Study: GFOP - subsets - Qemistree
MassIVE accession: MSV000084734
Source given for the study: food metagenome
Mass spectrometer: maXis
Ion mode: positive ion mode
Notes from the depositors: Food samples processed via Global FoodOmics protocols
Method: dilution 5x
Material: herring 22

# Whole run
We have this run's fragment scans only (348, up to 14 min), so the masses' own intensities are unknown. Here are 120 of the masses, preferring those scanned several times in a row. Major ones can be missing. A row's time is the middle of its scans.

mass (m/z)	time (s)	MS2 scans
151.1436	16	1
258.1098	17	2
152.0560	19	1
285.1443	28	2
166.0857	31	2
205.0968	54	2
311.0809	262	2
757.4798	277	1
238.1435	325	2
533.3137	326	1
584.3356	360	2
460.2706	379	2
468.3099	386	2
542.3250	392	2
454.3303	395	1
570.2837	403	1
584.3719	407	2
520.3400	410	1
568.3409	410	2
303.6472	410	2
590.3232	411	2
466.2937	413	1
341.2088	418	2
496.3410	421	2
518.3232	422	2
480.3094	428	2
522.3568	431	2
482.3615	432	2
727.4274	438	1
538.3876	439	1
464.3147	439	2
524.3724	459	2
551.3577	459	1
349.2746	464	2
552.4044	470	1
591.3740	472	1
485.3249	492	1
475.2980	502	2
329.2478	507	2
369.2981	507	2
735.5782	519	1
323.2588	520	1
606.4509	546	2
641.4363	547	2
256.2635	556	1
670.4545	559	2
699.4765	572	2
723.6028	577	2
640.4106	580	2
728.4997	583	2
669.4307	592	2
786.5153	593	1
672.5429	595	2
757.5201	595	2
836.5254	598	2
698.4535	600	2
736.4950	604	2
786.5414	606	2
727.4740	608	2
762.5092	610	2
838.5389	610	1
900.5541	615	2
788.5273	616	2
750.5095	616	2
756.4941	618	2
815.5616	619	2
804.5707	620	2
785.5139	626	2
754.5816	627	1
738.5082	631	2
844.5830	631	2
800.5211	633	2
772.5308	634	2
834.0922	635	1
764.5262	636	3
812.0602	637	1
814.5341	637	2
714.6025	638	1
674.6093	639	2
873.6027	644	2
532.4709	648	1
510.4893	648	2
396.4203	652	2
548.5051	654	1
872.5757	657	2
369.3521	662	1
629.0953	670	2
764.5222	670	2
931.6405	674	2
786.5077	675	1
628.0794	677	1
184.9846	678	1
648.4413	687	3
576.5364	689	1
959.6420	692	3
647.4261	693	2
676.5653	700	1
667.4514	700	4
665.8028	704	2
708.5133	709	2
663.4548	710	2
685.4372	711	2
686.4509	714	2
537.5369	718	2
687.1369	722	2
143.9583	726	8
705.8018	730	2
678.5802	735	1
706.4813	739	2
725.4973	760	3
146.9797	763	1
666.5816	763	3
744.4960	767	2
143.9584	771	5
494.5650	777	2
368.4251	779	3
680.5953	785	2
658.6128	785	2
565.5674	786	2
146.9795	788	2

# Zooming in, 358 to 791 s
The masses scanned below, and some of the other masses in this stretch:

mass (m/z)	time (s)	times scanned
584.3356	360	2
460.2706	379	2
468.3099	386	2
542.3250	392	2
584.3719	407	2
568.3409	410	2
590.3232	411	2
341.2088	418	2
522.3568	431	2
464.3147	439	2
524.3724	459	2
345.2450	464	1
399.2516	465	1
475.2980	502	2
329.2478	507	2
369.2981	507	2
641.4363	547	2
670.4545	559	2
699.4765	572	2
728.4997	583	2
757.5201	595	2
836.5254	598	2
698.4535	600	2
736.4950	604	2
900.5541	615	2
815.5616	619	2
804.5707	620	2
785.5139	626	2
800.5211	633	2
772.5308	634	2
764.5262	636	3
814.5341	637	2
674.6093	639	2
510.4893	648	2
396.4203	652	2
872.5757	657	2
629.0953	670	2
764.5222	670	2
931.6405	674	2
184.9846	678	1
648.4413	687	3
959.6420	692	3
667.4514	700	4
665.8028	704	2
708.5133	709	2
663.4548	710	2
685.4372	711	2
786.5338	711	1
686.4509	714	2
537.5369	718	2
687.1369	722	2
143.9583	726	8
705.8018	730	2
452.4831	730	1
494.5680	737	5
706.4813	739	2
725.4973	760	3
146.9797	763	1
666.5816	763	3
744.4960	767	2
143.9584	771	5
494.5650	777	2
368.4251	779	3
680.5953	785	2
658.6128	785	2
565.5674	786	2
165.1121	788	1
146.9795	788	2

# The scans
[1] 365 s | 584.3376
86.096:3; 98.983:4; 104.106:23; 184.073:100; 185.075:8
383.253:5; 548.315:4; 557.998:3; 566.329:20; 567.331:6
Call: C30H51NO8P+; most likely C30H50NO8P as [M+H]+. No structure assigned. Confidence 0.93.
Fragment ions: m/z 104.106 C5H14NO+; m/z 383.253 C18H40O6P+; m/z 548.315 C30H47NO6P+ (2 H2O lost)

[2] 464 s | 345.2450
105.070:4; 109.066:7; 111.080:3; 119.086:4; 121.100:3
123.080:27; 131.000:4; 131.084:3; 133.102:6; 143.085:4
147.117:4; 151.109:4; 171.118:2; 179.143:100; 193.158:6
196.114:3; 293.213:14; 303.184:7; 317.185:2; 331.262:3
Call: Small ions: 123.080 C8H11O+. Tentative formulas, best first: C22H33O3+ 0.27; C19H37O3S+ 0.10.

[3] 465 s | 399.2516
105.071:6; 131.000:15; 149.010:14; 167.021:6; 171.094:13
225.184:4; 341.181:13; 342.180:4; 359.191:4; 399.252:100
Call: The ion is C23H36NaO4+. This ion alone may not settle the call.

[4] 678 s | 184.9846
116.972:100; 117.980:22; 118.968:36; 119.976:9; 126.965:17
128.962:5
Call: Likely inorganic or metal-containing ion. Confidence 0.80.

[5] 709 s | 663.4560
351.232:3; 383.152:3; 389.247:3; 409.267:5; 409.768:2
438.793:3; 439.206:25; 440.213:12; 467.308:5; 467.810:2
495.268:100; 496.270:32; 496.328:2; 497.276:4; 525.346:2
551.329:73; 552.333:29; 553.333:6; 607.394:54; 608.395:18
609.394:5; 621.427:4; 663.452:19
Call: [M+H]+ of Tris(2,4-di-tert-butylphenyl)phosphate (C42H63O4P); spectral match. CC(C)(C)c1ccc(OP(=O)(Oc2ccc(C(C)(C)C)cc2C(C)(C)C)Oc2ccc(C(C)(C)C)cc2C(C)(C)C)c(C(C)(C)C)c1.
Fragment ions: m/z 440.213 C26H33O4P+•; m/z 495.268 C30H40O4P+ (C12H24 lost); m/z 551.329 C34H48O4P+ (C8H16 lost); m/z 607.394 C38H56O4P+ (C4H8 lost); m/z 663.452 C42H64O4P+ precursor

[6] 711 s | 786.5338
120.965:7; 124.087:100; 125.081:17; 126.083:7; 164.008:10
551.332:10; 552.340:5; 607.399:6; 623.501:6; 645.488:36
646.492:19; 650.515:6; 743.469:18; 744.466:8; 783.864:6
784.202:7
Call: Small ions: 125.081 C5H9N4+, 124.087 C6H10N3+.

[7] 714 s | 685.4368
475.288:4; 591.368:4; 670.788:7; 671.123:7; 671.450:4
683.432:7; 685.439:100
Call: Appears at about the same time as scan 5, and the two masses fit one molecule, C42H63O4P, as [M+H]+ there and [M+Na]+ here. That would make the ion C42H63NaO4P+.

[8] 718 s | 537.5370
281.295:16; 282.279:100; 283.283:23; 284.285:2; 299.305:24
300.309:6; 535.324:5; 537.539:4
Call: [M+H]+ of C34H68N2O2; a weak lead is N-[2-(hexadecanoylamino)ethyl]hexadecanamide, CCCCCCCCCCCCCCCC(=O)NCCNC(=O)CCCCCCCCCCCCCCC or something close to it. Confidence 0.68.
Fragment ions: m/z 281.295 C18H37N2+; m/z 282.279 C18H36NO+; m/z 299.305 C18H39N2O+; m/z 537.539 C34H69N2O2+ precursor

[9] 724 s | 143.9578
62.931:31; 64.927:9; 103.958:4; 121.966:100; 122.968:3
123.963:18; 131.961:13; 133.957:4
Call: Likely inorganic or metal-containing ion. Confidence 0.80.

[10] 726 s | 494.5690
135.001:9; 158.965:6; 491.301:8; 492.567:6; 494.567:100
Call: Best ion formula, uncertain: C34H72N+. A better scan would help confirm this.

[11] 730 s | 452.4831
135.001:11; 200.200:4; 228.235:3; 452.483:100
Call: Best ion formula, uncertain: C30H62NO+.

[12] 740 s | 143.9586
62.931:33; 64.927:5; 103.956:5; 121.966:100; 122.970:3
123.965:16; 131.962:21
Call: Likely inorganic or metal-containing ion. Confidence 0.80.

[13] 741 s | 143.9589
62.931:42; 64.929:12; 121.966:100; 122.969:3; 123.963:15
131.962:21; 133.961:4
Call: Likely inorganic or metal-containing ion. Confidence 0.80.

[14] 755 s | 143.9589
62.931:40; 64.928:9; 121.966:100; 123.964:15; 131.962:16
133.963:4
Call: Likely inorganic or metal-containing ion. Confidence 0.80.

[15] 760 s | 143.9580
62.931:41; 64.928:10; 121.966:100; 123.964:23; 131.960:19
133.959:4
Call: Likely inorganic or metal-containing ion. Confidence 0.80.

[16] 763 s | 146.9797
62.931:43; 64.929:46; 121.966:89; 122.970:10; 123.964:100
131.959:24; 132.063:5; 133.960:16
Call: Likely inorganic or metal-containing ion. Confidence 0.80.

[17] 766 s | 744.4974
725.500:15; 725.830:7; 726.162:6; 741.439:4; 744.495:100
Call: Best ion formula, uncertain: C41H72NNaO7P+. A better scan would help confirm this.

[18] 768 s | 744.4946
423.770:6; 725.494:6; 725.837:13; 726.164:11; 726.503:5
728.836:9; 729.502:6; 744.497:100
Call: Best ion formula, uncertain: C41H72NNaO7P+. A better scan would help confirm this.

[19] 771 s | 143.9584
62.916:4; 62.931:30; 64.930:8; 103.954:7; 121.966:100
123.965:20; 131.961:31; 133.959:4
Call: Likely inorganic or metal-containing ion. Confidence 0.80.

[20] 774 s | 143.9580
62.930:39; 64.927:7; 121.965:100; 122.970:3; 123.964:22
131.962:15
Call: Likely inorganic or metal-containing ion. Confidence 0.80.

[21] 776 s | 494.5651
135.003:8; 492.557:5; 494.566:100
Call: Best ion formula, uncertain: C34H72N+. A better scan would help confirm this.

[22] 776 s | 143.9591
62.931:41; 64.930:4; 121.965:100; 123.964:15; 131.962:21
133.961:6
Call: Likely inorganic or metal-containing ion. Confidence 0.80.

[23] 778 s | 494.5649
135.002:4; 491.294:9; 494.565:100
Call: Best ion formula, uncertain: C34H72N+. A better scan would help confirm this.

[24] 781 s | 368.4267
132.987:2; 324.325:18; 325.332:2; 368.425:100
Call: Best ion formula, uncertain: C25H54N+. A better scan would help confirm this.

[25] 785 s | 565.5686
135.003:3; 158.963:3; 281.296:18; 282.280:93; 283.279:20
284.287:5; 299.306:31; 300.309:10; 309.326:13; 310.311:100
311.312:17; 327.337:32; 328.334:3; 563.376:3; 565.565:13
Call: [M+H]+ of C36H72N2O2; a weak lead is N-[2-(hexadecanoylamino)ethyl]octadecanamide, CCCCCCCCCCCCCCCCCC(=O)NCCNC(=O)CCCCCCCCCCCCCCC or something close to it. Confidence 0.63.
Fragment ions: m/z 281.296 C18H37N2+; m/z 282.280 C18H36NO+; m/z 299.306 C18H39N2O+; m/z 309.326 C20H41N2+; m/z 310.311 C20H40NO+; m/z 327.337 C20H43N2O+; m/z 565.565 C36H73N2O2+ precursor

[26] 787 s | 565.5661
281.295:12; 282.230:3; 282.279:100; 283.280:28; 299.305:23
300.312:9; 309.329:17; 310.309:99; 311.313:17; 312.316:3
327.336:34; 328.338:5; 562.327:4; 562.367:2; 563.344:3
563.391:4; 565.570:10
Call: [M+H]+ of C36H72N2O2; a weak lead is N-[2-(hexadecanoylamino)ethyl]octadecanamide, CCCCCCCCCCCCCCCCCC(=O)NCCNC(=O)CCCCCCCCCCCCCCC or something close to it. Confidence 0.63.
Fragment ions: m/z 281.295 C18H37N2+; m/z 282.279 C18H36NO+; m/z 299.305 C18H39N2O+; m/z 310.309 C20H40NO+; m/z 327.336 C20H43N2O+; m/z 565.570 C36H73N2O2+ precursor

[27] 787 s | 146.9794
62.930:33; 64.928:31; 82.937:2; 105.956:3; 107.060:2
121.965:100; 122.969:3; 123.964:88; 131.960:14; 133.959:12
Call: Likely inorganic or metal-containing ion. Confidence 0.80.

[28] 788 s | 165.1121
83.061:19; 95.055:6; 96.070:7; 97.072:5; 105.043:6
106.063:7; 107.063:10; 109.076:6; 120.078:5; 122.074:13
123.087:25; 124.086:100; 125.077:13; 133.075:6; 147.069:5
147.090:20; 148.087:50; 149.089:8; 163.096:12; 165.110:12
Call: Best ion formula, uncertain: C6H14N4Na+. This spectrum alone may not be enough to confirm it.

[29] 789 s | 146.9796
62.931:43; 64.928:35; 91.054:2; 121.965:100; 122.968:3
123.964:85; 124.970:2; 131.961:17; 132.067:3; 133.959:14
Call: Likely inorganic or metal-containing ion. Confidence 0.80.

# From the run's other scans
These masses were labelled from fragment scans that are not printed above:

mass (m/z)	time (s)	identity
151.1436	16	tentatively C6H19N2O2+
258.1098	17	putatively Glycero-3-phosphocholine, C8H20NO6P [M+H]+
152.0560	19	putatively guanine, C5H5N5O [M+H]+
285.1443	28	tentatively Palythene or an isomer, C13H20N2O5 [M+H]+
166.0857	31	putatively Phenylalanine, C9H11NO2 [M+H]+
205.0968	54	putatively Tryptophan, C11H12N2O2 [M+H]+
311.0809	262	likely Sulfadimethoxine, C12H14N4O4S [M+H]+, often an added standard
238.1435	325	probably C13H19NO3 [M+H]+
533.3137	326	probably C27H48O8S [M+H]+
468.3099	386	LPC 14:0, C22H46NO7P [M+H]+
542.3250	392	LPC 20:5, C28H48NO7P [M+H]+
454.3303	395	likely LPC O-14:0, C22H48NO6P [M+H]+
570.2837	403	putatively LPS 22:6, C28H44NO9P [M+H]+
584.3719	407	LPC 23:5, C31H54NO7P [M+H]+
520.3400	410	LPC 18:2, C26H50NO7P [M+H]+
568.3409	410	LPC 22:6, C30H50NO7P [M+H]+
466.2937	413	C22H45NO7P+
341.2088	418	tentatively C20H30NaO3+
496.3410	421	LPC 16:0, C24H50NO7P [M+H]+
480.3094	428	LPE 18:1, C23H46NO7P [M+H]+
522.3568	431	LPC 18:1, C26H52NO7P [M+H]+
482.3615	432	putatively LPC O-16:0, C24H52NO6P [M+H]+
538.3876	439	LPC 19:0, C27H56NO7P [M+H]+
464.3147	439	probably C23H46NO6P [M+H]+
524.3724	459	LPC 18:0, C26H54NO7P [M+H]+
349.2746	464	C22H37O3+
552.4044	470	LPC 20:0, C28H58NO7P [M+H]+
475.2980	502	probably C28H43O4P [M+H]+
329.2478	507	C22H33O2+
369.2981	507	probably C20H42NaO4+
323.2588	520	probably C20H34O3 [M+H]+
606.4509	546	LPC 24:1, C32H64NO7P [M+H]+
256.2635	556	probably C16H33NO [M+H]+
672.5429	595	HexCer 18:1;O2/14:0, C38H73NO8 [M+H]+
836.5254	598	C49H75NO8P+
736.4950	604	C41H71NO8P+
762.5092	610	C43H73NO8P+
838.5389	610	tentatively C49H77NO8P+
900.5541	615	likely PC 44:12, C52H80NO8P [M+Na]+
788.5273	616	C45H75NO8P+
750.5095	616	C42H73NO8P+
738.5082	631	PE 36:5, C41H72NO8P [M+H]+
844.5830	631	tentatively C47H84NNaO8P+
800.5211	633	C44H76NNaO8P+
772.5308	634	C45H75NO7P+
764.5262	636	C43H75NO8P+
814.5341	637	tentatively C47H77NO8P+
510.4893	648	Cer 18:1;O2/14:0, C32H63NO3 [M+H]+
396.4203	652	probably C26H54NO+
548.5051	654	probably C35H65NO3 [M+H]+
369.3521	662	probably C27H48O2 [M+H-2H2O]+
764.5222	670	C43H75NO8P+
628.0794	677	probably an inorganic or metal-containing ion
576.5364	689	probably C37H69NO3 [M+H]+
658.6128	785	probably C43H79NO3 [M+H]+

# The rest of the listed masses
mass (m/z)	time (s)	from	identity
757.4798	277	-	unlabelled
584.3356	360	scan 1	probably C30H50NO8P [M+H]+
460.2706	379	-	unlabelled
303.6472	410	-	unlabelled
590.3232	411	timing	probably [M+Na]+ of the molecule that gives 568.3409 (LPC 22:6)
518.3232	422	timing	probably [M+Na]+ of the molecule that gives 496.3410 (LPC 16:0)
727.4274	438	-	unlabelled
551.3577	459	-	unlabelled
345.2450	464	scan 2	unlabelled
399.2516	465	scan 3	probably C23H36NaO4+
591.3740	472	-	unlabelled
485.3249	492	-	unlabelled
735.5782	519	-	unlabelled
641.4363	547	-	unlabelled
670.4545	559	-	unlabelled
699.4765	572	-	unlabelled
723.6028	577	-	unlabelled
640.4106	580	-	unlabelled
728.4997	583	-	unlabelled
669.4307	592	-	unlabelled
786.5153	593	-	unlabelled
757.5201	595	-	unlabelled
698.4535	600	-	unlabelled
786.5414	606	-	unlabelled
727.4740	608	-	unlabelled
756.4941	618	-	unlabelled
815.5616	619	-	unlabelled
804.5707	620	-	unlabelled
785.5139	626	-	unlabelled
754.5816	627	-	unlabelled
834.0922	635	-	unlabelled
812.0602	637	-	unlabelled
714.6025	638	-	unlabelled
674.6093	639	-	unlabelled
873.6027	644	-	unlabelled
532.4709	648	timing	probably [M+Na]+ of the molecule that gives 510.4893 (Cer 18:1;O2/14:0)
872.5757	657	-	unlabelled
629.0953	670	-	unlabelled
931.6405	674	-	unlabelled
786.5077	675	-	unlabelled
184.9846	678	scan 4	probably an inorganic or metal-containing ion
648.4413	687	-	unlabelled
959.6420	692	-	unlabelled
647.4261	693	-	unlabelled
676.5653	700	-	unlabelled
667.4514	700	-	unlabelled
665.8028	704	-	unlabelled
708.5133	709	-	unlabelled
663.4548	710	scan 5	putatively Tris(2,4-di-tert-butylphenyl)phosphate, C42H63O4P [M+H]+, usually a lab contaminant
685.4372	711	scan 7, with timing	probably [M+Na]+ of the molecule that gives 663.4548 (putatively Tris(2,4-di-tert-butylphenyl)phosphate), usually a lab contaminant
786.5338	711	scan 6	unlabelled
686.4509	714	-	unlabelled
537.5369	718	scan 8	tentatively N-[2-(hexadecanoylamino)ethyl]hexadecanamide or an isomer, C34H68N2O2 [M+H]+, usually a lab contaminant
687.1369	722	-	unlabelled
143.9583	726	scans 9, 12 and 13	probably an inorganic or metal-containing ion
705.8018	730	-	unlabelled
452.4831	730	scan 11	tentatively C30H62NO+
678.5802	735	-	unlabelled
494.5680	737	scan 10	tentatively C34H72N+
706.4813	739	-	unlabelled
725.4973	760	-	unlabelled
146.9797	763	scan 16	probably an inorganic or metal-containing ion
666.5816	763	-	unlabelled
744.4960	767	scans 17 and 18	tentatively C41H72NNaO7P+
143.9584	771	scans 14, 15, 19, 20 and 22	probably an inorganic or metal-containing ion
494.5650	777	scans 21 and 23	tentatively C34H72N+
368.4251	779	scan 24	tentatively C25H54N+
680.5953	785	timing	probably [M+Na]+ of the molecule that gives 658.6128 (C43H79NO3)
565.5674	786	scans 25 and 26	tentatively N-[2-(hexadecanoylamino)ethyl]octadecanamide or an isomer, C36H72N2O2 [M+H]+, usually a lab contaminant
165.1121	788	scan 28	tentatively C6H14N4Na+
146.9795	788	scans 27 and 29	probably an inorganic or metal-containing ion

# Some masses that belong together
- At 410 s, 2 masses probably come from one molecule, LPC 22:6 (C30H50NO7P): 568.3409 [M+H]+ and 590.3232 [M+Na]+.
- At 421 s, 2 masses probably come from one molecule, LPC 16:0 (C24H50NO7P): 496.3410 [M+H]+ and 518.3232 [M+Na]+.
- At 648 s, 2 masses probably come from one molecule, Cer 18:1;O2/14:0 (C32H63NO3): 510.4893 [M+H]+ and 532.4709 [M+Na]+.
- At 710 s, 2 masses probably come from one molecule, putatively Tris(2,4-di-tert-butylphenyl)phosphate (C42H63O4P), usually a lab contaminant: 663.4548 [M+H]+ and 685.4372 [M+Na]+.
- At 785 s, 2 masses probably come from one molecule, C43H79NO3: 658.6128 [M+H]+ and 680.5953 [M+Na]+.